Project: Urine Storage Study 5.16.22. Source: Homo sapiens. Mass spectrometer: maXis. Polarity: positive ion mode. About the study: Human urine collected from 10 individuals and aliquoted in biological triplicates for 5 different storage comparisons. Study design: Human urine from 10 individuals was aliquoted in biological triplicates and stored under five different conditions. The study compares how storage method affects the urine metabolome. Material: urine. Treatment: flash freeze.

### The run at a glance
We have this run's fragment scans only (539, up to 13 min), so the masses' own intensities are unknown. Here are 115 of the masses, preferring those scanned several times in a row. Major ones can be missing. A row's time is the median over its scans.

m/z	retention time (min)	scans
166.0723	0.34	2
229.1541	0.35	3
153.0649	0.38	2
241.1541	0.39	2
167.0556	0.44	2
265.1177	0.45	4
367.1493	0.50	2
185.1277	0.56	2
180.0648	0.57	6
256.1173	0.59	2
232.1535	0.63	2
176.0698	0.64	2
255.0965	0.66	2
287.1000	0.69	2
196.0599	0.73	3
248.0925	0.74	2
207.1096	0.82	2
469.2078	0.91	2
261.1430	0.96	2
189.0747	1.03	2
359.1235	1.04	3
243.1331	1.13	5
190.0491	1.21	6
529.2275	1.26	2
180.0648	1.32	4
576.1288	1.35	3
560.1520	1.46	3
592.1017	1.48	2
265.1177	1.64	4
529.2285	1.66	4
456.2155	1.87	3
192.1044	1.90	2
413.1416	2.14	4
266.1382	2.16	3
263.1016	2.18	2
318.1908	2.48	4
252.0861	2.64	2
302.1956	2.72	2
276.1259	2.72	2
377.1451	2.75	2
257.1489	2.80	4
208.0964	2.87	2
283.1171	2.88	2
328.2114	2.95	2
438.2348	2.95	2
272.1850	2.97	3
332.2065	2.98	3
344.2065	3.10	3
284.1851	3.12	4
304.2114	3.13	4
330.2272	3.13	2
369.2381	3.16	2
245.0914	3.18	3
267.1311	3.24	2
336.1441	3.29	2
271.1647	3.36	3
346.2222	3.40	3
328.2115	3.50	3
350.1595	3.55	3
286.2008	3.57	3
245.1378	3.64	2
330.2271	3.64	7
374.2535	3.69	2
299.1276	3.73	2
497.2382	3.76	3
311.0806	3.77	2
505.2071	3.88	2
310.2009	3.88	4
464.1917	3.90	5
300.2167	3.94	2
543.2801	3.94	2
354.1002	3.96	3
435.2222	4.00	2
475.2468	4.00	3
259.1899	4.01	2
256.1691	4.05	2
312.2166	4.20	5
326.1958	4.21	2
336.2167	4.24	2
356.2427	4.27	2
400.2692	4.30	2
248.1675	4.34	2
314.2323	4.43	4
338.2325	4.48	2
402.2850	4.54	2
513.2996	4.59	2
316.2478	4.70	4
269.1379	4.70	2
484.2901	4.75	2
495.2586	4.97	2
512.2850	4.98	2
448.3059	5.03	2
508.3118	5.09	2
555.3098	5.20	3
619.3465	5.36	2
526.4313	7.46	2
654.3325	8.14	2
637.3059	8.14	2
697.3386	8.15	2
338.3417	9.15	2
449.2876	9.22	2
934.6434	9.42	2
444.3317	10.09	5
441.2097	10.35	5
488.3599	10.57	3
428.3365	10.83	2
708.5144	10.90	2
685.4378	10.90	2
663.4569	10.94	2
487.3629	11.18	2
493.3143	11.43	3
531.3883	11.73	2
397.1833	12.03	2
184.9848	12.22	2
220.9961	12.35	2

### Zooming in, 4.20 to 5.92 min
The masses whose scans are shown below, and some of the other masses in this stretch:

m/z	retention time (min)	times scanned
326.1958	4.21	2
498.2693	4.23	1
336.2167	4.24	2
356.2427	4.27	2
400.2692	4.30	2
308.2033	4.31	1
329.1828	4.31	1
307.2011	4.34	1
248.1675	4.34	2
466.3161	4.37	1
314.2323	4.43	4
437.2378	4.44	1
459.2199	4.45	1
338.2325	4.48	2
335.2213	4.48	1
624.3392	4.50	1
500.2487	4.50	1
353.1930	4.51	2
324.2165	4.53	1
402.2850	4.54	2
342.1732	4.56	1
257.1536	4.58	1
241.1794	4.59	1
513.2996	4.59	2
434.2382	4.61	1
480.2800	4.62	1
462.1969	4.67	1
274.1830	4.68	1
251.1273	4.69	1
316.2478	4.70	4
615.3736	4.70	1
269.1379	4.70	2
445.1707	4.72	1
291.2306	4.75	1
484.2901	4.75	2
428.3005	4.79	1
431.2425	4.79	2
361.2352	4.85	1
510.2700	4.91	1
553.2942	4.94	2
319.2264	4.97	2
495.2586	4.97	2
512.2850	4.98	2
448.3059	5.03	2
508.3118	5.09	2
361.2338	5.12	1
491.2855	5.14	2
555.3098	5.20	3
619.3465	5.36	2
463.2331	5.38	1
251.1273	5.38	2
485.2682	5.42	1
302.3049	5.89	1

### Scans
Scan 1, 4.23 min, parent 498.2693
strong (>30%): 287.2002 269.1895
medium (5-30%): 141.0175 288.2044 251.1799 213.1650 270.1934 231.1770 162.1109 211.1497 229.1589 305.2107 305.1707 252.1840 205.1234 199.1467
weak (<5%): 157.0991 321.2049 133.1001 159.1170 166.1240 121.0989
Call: Likely formula C25H36O9 ([M+NH4]+, ion C25H40NO9+).
Structure candidates for C25H36O9 [M+NH4]+, most likely first: 11-Oxo-androsterone glucuronide, CC12CC(=O)C3C(CCC4CC(OC5OC(C(=O)O)C(O)C(O)C5O)CCC43C)C1CCC2=O, p=10%; none of these, p=90%
Assigned peaks: 321.2049: C19H29O4+; 305.2107: C19H29O3+; 305.1707: C18H25O4+; 287.2002: C19H27O2+; 269.1895: C19H25O+; 229.1589: C16H21O+; 199.1467: C15H19+; 162.1109: C7H16NO3+; 157.0991: C12H13+; 141.0175: C6H5O4+; 133.1001: C10H13+

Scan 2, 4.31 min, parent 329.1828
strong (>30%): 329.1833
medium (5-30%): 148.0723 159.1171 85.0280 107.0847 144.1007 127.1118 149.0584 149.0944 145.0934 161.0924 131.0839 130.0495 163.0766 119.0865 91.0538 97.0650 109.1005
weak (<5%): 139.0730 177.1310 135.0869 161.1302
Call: Best ion formula, uncertain: C17H26N2NaO3+. This scan alone may not settle the call.
Assigned peaks: 161.1302: C12H17+; 161.0924: C9H14NaO+; 149.0944: C10H13O+; 149.0584: C9H9O2+; 148.0723: C7H11NNaO+; 144.1007: C7H14NO2+; 139.0730: C6H12NaO2+; 131.0839: C10H11+; 130.0495: C5H8NO3+; 127.1118: C8H15O+; 109.1005: C8H13+; 107.0847: C8H11+; 97.0650: C6H9O+; 91.0538: C7H7+; 85.0280: C4H5O2+

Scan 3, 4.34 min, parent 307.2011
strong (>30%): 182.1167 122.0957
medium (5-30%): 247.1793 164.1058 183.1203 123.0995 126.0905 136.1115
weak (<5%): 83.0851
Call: Best ion formula, uncertain: C17H27N2O3+.
Assigned peaks: 247.1793: C15H23N2O+ loss of C2H4O2; 182.1167: C10H16NO2+; 164.1058: C10H14NO+; 136.1115: C9H14N+; 126.0905: C7H12NO+; 122.0957: C8H12N+; 83.0851: C6H11+

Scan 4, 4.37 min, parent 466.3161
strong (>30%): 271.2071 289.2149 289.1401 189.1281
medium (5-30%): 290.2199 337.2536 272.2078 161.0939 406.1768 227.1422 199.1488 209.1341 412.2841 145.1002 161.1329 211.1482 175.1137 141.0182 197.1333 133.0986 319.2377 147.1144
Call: Best ion formula, uncertain: C26H44NO6+. This scan alone may not settle the call.

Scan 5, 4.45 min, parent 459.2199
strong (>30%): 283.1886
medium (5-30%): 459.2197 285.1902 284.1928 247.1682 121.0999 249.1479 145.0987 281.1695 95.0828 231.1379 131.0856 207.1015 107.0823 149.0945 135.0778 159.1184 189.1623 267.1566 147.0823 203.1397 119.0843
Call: Best ion formula, uncertain: C20H36NaO10+. This scan alone may not settle the call.
Assigned peaks: 459.2197: precursor; 283.1886: C16H27O4+; 281.1695: C14H26NaO4+; 249.1479: C15H21O3+; 247.1682: C16H23O2+; 231.1379: C15H19O2+; 207.1015: C12H15O3+; 203.1397: C12H20NaO+; 189.1623: C14H21+; 149.0945: C10H13O+; 135.0778: C7H12NaO+; 131.0856: C10H11+; 121.0999: C9H13+; 119.0843: C9H11+

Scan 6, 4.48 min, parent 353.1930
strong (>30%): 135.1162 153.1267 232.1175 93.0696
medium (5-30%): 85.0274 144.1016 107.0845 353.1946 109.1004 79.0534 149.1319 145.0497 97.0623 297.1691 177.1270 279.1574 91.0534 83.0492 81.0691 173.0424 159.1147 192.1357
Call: Best ion formula, uncertain: C17H30NaO6+. This spectrum alone may not be enough to confirm it.
Assigned peaks: 353.1946: precursor; 297.1691: C16H25O5+; 279.1574: C16H23O4+; 177.1270: C12H17O+; 173.0424: C7H9O5+; 159.1147: C12H15+; 153.1267: C10H17O+; 149.1319: C11H17+; 145.0497: C6H9O4+; 135.1162: C10H15+; 109.1004: C8H13+; 107.0845: C8H11+; 97.0623: C4H10NaO+; 93.0696: C7H9+; 91.0534: C7H7+; 85.0274: C4H5O2+; 83.0492: C5H7O+; 81.0691: C6H9+; 79.0534: C6H7+

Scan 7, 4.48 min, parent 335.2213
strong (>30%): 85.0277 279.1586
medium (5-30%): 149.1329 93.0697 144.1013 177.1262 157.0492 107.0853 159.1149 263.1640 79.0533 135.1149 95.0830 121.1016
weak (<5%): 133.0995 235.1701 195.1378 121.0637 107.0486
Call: The ion is C20H31O4+.
Assigned peaks: 279.1586: C16H23O4+ loss of C4H8; 263.1640: C16H23O3+ loss of C4H8O; 195.1378: C12H19O2+; 177.1262: C12H17O+; 159.1149: C12H15+; 157.0492: C7H9O4+; 135.1149: C10H15+; 133.0995: C10H13+; 121.0637: C8H9O+; 107.0853: C8H11+; 107.0486: C7H7O+; 93.0697: C7H9+; 85.0277: C4H5O2+; 79.0533: C6H7+

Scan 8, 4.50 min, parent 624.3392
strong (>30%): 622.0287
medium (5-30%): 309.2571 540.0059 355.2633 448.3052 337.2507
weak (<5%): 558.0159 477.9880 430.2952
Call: Best ion formula, uncertain: C32H50NO11+. This scan alone may not settle the call. Some main peaks are unassigned, so the spectrum may be mixed.

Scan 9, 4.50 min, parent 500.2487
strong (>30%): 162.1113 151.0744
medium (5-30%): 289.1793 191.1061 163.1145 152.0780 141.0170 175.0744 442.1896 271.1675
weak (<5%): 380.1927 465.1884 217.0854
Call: The ion is C24H38NO10+. This scan alone may not settle the call.
Assigned peaks: 289.1793: C18H25O3+; 271.1675: C18H23O2+; 217.0854: C13H13O3+; 191.1061: C12H15O2+; 175.0744: C11H11O2+; 162.1113: C7H16NO3+; 151.0744: C9H11O2+; 141.0170: C6H5O4+

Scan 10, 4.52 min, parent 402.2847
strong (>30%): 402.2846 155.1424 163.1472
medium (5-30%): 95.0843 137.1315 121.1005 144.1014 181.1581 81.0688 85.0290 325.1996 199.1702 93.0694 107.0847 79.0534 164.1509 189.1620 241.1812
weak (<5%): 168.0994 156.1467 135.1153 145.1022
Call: Likely formula C21H39NO6 ([M+H]+, ion C21H40NO6+).
Assigned peaks: 402.2846: precursor; 325.1996: C18H29O5+; 189.1620: C14H21+; 181.1581: C12H21O+; 163.1472: C12H19+; 155.1424: C10H19O+; 144.1014: C7H14NO2+; 137.1315: C10H17+; 135.1153: C10H15+; 121.1005: C9H13+; 107.0847: C8H11+; 95.0843: C7H11+; 93.0694: C7H9+; 85.0290: C4H5O2+; 81.0688: C6H9+; 79.0534: C6H7+

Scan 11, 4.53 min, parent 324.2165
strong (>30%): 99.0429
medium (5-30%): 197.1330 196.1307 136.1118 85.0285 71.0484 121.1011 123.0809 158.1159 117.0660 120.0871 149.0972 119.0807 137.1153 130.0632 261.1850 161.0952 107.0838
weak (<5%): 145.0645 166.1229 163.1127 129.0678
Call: Best ion formula, uncertain: C18H30NO4+.
Assigned peaks: 261.1850: C17H25O2+ loss of CH5NO2; 196.1307: C11H18NO2+; 161.0952: C11H13O+; 158.1159: C8H16NO2+; 145.0645: C10H9O+; 136.1118: C9H14N+; 130.0632: C9H8N+; 129.0678: C10H9+; 121.1011: C9H13+; 107.0838: C8H11+; 99.0429: C5H7O2+; 85.0285: C4H5O2+; 71.0484: C4H7O+

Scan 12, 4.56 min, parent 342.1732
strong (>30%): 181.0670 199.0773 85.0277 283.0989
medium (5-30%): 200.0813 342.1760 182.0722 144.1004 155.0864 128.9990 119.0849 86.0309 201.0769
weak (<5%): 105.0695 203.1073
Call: Tentative formulas, best first: C17H28NO4S+ 0.61. The first would be C17H27NO4S as [M+H]+. Under C17H28NO4S+: assigned product ions: 283.0989 C14H19O4S+, 203.1073 C10H19O2S+, 199.0773 C10H15O2S+, 181.0670 C10H13OS+, 144.1004 C7H14NO2+, 128.9990 C5H5O2S+, 119.0849 C9H11+, 105.0695 C8H9+, 85.0277 C4H5O2+. Mass differences fit C3H9N to 283.0989.

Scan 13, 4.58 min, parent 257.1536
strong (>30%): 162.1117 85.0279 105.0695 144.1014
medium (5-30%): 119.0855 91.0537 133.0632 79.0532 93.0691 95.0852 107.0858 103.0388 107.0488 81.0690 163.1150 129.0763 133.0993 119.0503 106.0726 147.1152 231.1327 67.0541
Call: By mass alone: 119.0855 C9H11+, 107.0858 C8H11+, 105.0695 C8H9+, 95.0852 C7H11+, 93.0691 C7H9+, 91.0537 C7H7+, 85.0279 C4H5O2+, 81.0690 C6H9+, 79.0532 C6H7+, 67.0541 C5H7+.

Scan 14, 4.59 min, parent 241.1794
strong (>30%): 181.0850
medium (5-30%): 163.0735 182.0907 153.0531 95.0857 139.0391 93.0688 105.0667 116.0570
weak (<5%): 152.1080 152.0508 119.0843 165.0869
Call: By mass alone: 95.0857 C7H11+, 93.0688 C7H9+.

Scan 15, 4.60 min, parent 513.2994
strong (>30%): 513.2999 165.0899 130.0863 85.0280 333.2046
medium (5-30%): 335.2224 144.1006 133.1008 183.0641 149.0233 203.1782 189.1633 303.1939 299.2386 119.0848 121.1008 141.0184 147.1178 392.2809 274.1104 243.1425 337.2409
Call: By mass alone: 141.0184 C6H5O4+, 133.1008 C10H13+, 130.0863 C6H12NO2+, 121.1008 C9H13+, 119.0848 C9H11+, 85.0280 C4H5O2+.

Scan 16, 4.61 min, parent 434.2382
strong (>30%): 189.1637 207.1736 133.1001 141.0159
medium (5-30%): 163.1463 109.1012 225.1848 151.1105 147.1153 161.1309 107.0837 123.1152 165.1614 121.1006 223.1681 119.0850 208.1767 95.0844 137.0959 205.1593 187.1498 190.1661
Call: By mass alone: 161.1309 C12H17+, 147.1153 C11H15+, 137.0959 C9H13O+, 133.1001 C10H13+, 121.1006 C9H13+, 119.0850 C9H11+, 109.1012 C8H13+, 95.0844 C7H11+.

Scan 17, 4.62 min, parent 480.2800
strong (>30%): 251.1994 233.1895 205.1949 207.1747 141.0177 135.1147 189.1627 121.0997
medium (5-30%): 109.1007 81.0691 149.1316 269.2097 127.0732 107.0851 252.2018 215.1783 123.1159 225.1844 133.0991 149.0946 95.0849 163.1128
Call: Likely formula C22H38O10 ([M+NH4]+, ion C22H42NO10+).
Assigned peaks: 269.2097: C16H29O3+; 251.1994: C16H27O2+; 233.1895: C16H25O+; 225.1844: C14H25O2+; 215.1783: C16H23+; 205.1949: C15H25+; 189.1627: C14H21+; 149.1316: C11H17+; 149.0946: C10H13O+; 141.0177: C6H5O4+; 135.1147: C10H15+; 133.0991: C10H13+; 123.1159: C9H15+; 121.0997: C9H13+; 109.1007: C8H13+; 107.0851: C8H11+; 95.0849: C7H11+; 81.0691: C6H9+

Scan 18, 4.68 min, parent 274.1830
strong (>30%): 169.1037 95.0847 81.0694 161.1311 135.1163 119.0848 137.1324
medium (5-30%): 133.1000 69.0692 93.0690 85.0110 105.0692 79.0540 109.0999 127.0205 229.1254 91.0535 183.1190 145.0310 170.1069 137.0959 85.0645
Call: Best ion formula, uncertain: C14H28NO2S+.
Assigned peaks: 229.1254: C12H21O2S+ loss of C2H7N; 183.1190: C11H19S+ loss of C3H9NO2; 169.1037: C10H17S+; 161.1311: C12H17+; 145.0310: C6H9O2S+; 137.1324: C10H17+; 137.0959: C9H13O+; 135.1163: C10H15+; 133.1000: C10H13+; 127.0205: C6H7OS+; 119.0848: C9H11+; 109.0999: C8H13+; 105.0692: C8H9+; 95.0847: C7H11+; 93.0690: C7H9+; 91.0535: C7H7+; 85.0645: C5H9O+; 85.0110: C4H5S+; 81.0694: C6H9+; 79.0540: C6H7+; 69.0692: C5H9+

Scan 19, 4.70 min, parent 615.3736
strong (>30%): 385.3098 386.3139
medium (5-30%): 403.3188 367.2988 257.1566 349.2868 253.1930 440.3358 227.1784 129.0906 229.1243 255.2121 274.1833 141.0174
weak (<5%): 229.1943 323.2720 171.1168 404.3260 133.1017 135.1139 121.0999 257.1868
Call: Likely formula C32H54O11 ([M+H]+, ion C32H55O11+).
Assigned peaks: 403.3188: C26H43O3+; 385.3098: C26H41O2+; 323.2720: C24H35+; 257.1868: C18H25O+; 253.1930: C19H25+; 229.1943: C17H25+; 227.1784: C17H23+; 171.1168: C13H15+; 141.0174: C6H5O4+; 129.0906: C7H13O2+; 121.0999: C9H13+

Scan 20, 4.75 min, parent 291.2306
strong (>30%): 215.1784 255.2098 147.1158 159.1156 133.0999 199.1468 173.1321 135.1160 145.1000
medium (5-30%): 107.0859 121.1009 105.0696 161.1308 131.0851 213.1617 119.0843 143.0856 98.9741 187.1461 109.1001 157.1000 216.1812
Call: Likely formula C19H30O2 ([M+H]+, ion C19H31O2+).
Structure candidates for C19H30O2 [M+H]+, most likely first: Androsterone, CC12CCC3C(CCC4CC(O)CCC43C)C1CCC2=O, p=23%; CC12CCC(O)CC1CCC1C3CCC(=O)CC3CCC12, p=6%; 3-Hydroxyandrostan-16-one, CC12CCC3C(CCC4CC(O)CCC43C)C1CC(=O)C2, p=6%; CC12CCC3C(CCC4(C)C(=O)CCC34)C1CCC(O)C2, p=3%; none of these, p=62%
Assigned peaks: 255.2098: C19H27+ loss of 2 H2O; 215.1784: C16H23+ loss of C3H8O2; 213.1617: C16H21+; 187.1461: C14H19+; 173.1321: C13H17+; 161.1308: C12H17+; 159.1156: C12H15+; 157.1000: C12H13+; 147.1158: C11H15+; 145.1000: C11H13+; 143.0856: C11H11+; 135.1160: C10H15+; 133.0999: C10H13+; 131.0851: C10H11+; 121.1009: C9H13+; 119.0843: C9H11+; 109.1001: C8H13+; 107.0859: C8H11+; 105.0696: C8H9+

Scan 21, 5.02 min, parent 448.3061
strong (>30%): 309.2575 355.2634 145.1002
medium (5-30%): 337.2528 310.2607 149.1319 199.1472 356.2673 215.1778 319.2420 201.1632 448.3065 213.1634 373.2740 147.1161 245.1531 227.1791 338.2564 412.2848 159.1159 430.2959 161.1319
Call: The ion is C26H42NO5+.
Assigned peaks: 448.3065: precursor; 412.2848: C26H38NO3+ loss of 2 H2O; 373.2740: C24H37O3+ loss of C2H5NO2; 355.2634: C24H35O2+ loss of C2H7NO3; 337.2528: C24H33O+; 319.2420: C24H31+; 309.2575: C23H33+; 245.1531: C16H21O2+; 227.1791: C17H23+; 215.1778: C16H23+; 213.1634: C16H21+; 201.1632: C15H21+; 199.1472: C15H19+; 161.1319: C12H17+; 159.1159: C12H15+; 149.1319: C11H17+; 147.1161: C11H15+; 145.1002: C11H13+

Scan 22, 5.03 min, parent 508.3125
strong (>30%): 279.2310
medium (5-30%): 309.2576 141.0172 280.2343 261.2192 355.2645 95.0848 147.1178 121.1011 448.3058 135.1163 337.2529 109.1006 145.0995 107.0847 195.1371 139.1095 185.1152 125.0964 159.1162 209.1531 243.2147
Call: Likely formula C24H42O10 ([M+NH4]+, ion C24H46NO10+).
Structure candidates for C24H42O10 [M+NH4]+, most likely first: 12-Hydroxy-13-O-glucuronoside-octadec-9Z-enoate, CCCCCC(O)C(CC=CCCCCCCCC(=O)O)OC1OC(C(=O)O)C(O)C(O)C1O, p=10%; 9-Hydroxy-10-O-glucuronoside-12Z-octadecenoate, CCCCCC=CCC(OC1OC(C(=O)O)C(O)C(O)C1O)C(O)CCCCCCCC(=O)O, p=8%; 12-O-Glucuronoside-13-hydroxyoctadec-9Z-enoate, CCCCCC(OC1OC(C(=O)O)C(O)C(O)C1O)C(O)CC=CCCCCCCCC(=O)O, p=8%; 10-Hydroxy-octadec-12Z-enoate-9-glucuronide, CCCCCC=CCC(O)C(CCCCCCCC(=O)O)OC1OC(C(=O)O)C(O)C(O)C1O, p=7%; none of these, p=67%
Assigned peaks: 309.2576: C23H33+; 279.2310: C18H31O2+; 261.2192: C18H29O+; 209.1531: C13H21O2+; 195.1371: C12H19O2+; 185.1152: C10H17O3+; 159.1162: C12H15+; 145.0995: C11H13+; 141.0172: C6H5O4+; 135.1163: C10H15+; 125.0964: C8H13O+; 121.1011: C9H13+; 109.1006: C8H13+; 107.0847: C8H11+; 95.0848: C7H11+

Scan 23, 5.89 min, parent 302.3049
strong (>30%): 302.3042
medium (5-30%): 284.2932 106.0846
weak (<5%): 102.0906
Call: The ion is C18H40NO2+.
Assigned peaks: 302.3042: precursor; 284.2932: C18H38NO+ loss of H2O

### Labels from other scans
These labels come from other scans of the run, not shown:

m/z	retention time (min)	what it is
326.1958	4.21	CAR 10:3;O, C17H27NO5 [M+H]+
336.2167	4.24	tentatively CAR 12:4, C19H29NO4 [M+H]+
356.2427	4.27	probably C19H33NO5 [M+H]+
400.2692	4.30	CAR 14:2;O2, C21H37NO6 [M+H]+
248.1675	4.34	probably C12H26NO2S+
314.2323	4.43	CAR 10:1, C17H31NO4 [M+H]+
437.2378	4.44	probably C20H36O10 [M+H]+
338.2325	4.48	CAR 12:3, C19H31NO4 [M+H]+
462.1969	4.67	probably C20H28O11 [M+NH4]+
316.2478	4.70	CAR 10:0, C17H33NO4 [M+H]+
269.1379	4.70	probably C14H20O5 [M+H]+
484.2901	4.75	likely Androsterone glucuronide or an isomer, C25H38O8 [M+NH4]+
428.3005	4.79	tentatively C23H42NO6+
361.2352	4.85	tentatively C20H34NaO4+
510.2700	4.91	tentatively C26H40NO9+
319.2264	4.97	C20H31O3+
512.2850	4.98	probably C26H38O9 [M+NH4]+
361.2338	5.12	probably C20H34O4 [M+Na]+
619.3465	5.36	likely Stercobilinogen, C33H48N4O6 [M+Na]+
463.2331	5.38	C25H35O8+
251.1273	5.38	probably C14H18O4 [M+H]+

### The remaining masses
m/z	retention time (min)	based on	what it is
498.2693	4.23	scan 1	probably C25H36O9 [M+NH4]+
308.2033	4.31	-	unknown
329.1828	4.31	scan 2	tentatively C17H26N2NaO3+
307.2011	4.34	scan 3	tentatively C17H27N2O3+
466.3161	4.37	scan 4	tentatively C26H44NO6+
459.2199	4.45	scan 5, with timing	probably [M+Na]+ of the molecule that gives 437.2378 (C20H36O10)
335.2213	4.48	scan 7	C20H31O4+
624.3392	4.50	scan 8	tentatively C32H50NO11+ (the spectrum may be mixed)
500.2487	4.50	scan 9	probably C24H38NO10+
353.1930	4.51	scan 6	tentatively C17H30NaO6+
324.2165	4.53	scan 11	tentatively C18H30NO4+
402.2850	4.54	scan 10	probably C21H39NO6 [M+H]+
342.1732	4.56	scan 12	unknown
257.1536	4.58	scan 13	unknown
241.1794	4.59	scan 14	unknown
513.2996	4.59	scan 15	unknown
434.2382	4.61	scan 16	unknown
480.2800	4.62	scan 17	probably C22H38O10 [M+NH4]+
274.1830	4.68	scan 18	tentatively C14H28NO2S+
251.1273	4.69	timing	probably [M+H-H2O]+ of the molecule that gives 269.1379 (C14H20O5)
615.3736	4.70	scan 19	probably C32H54O11 [M+H]+
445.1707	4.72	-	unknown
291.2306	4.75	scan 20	probably C19H30O2 [M+H]+
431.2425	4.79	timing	probably [M+H-2H2O]+ of the molecule that gives 484.2901 (likely Androsterone glucuronide or an isomer)
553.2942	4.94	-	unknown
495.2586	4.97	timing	probably [M+H]+ of the molecule that gives 512.2850 (C26H38O9)
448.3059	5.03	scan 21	C26H42NO5+
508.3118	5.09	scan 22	probably C24H42O10 [M+NH4]+
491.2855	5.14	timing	probably [M+H]+ of the molecule that gives 508.3118 (C24H42O10)
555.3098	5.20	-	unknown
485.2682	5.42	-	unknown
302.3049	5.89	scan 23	C18H40NO2+

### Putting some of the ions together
- At 4.44 min, 2 masses probably come from one molecule, C20H36O10: 437.2378 [M+H]+ and 459.2199 [M+Na]+.
- At 4.70 min, 2 masses probably come from one molecule, C14H20O5: 269.1379 [M+H]+ and 251.1273 [M+H-H2O]+.
- At 4.75 min, 2 masses probably come from one molecule, likely Androsterone glucuronide or an isomer (C25H38O8): 484.2901 [M+NH4]+ and 431.2425 [M+H-2H2O]+.
- At 4.98 min, 2 masses probably come from one molecule, C26H38O9: 512.2850 [M+NH4]+ and 495.2586 [M+H]+.
- At 5.09 min, 2 masses probably come from one molecule, C24H42O10: 508.3118 [M+NH4]+ and 491.2855 [M+H]+.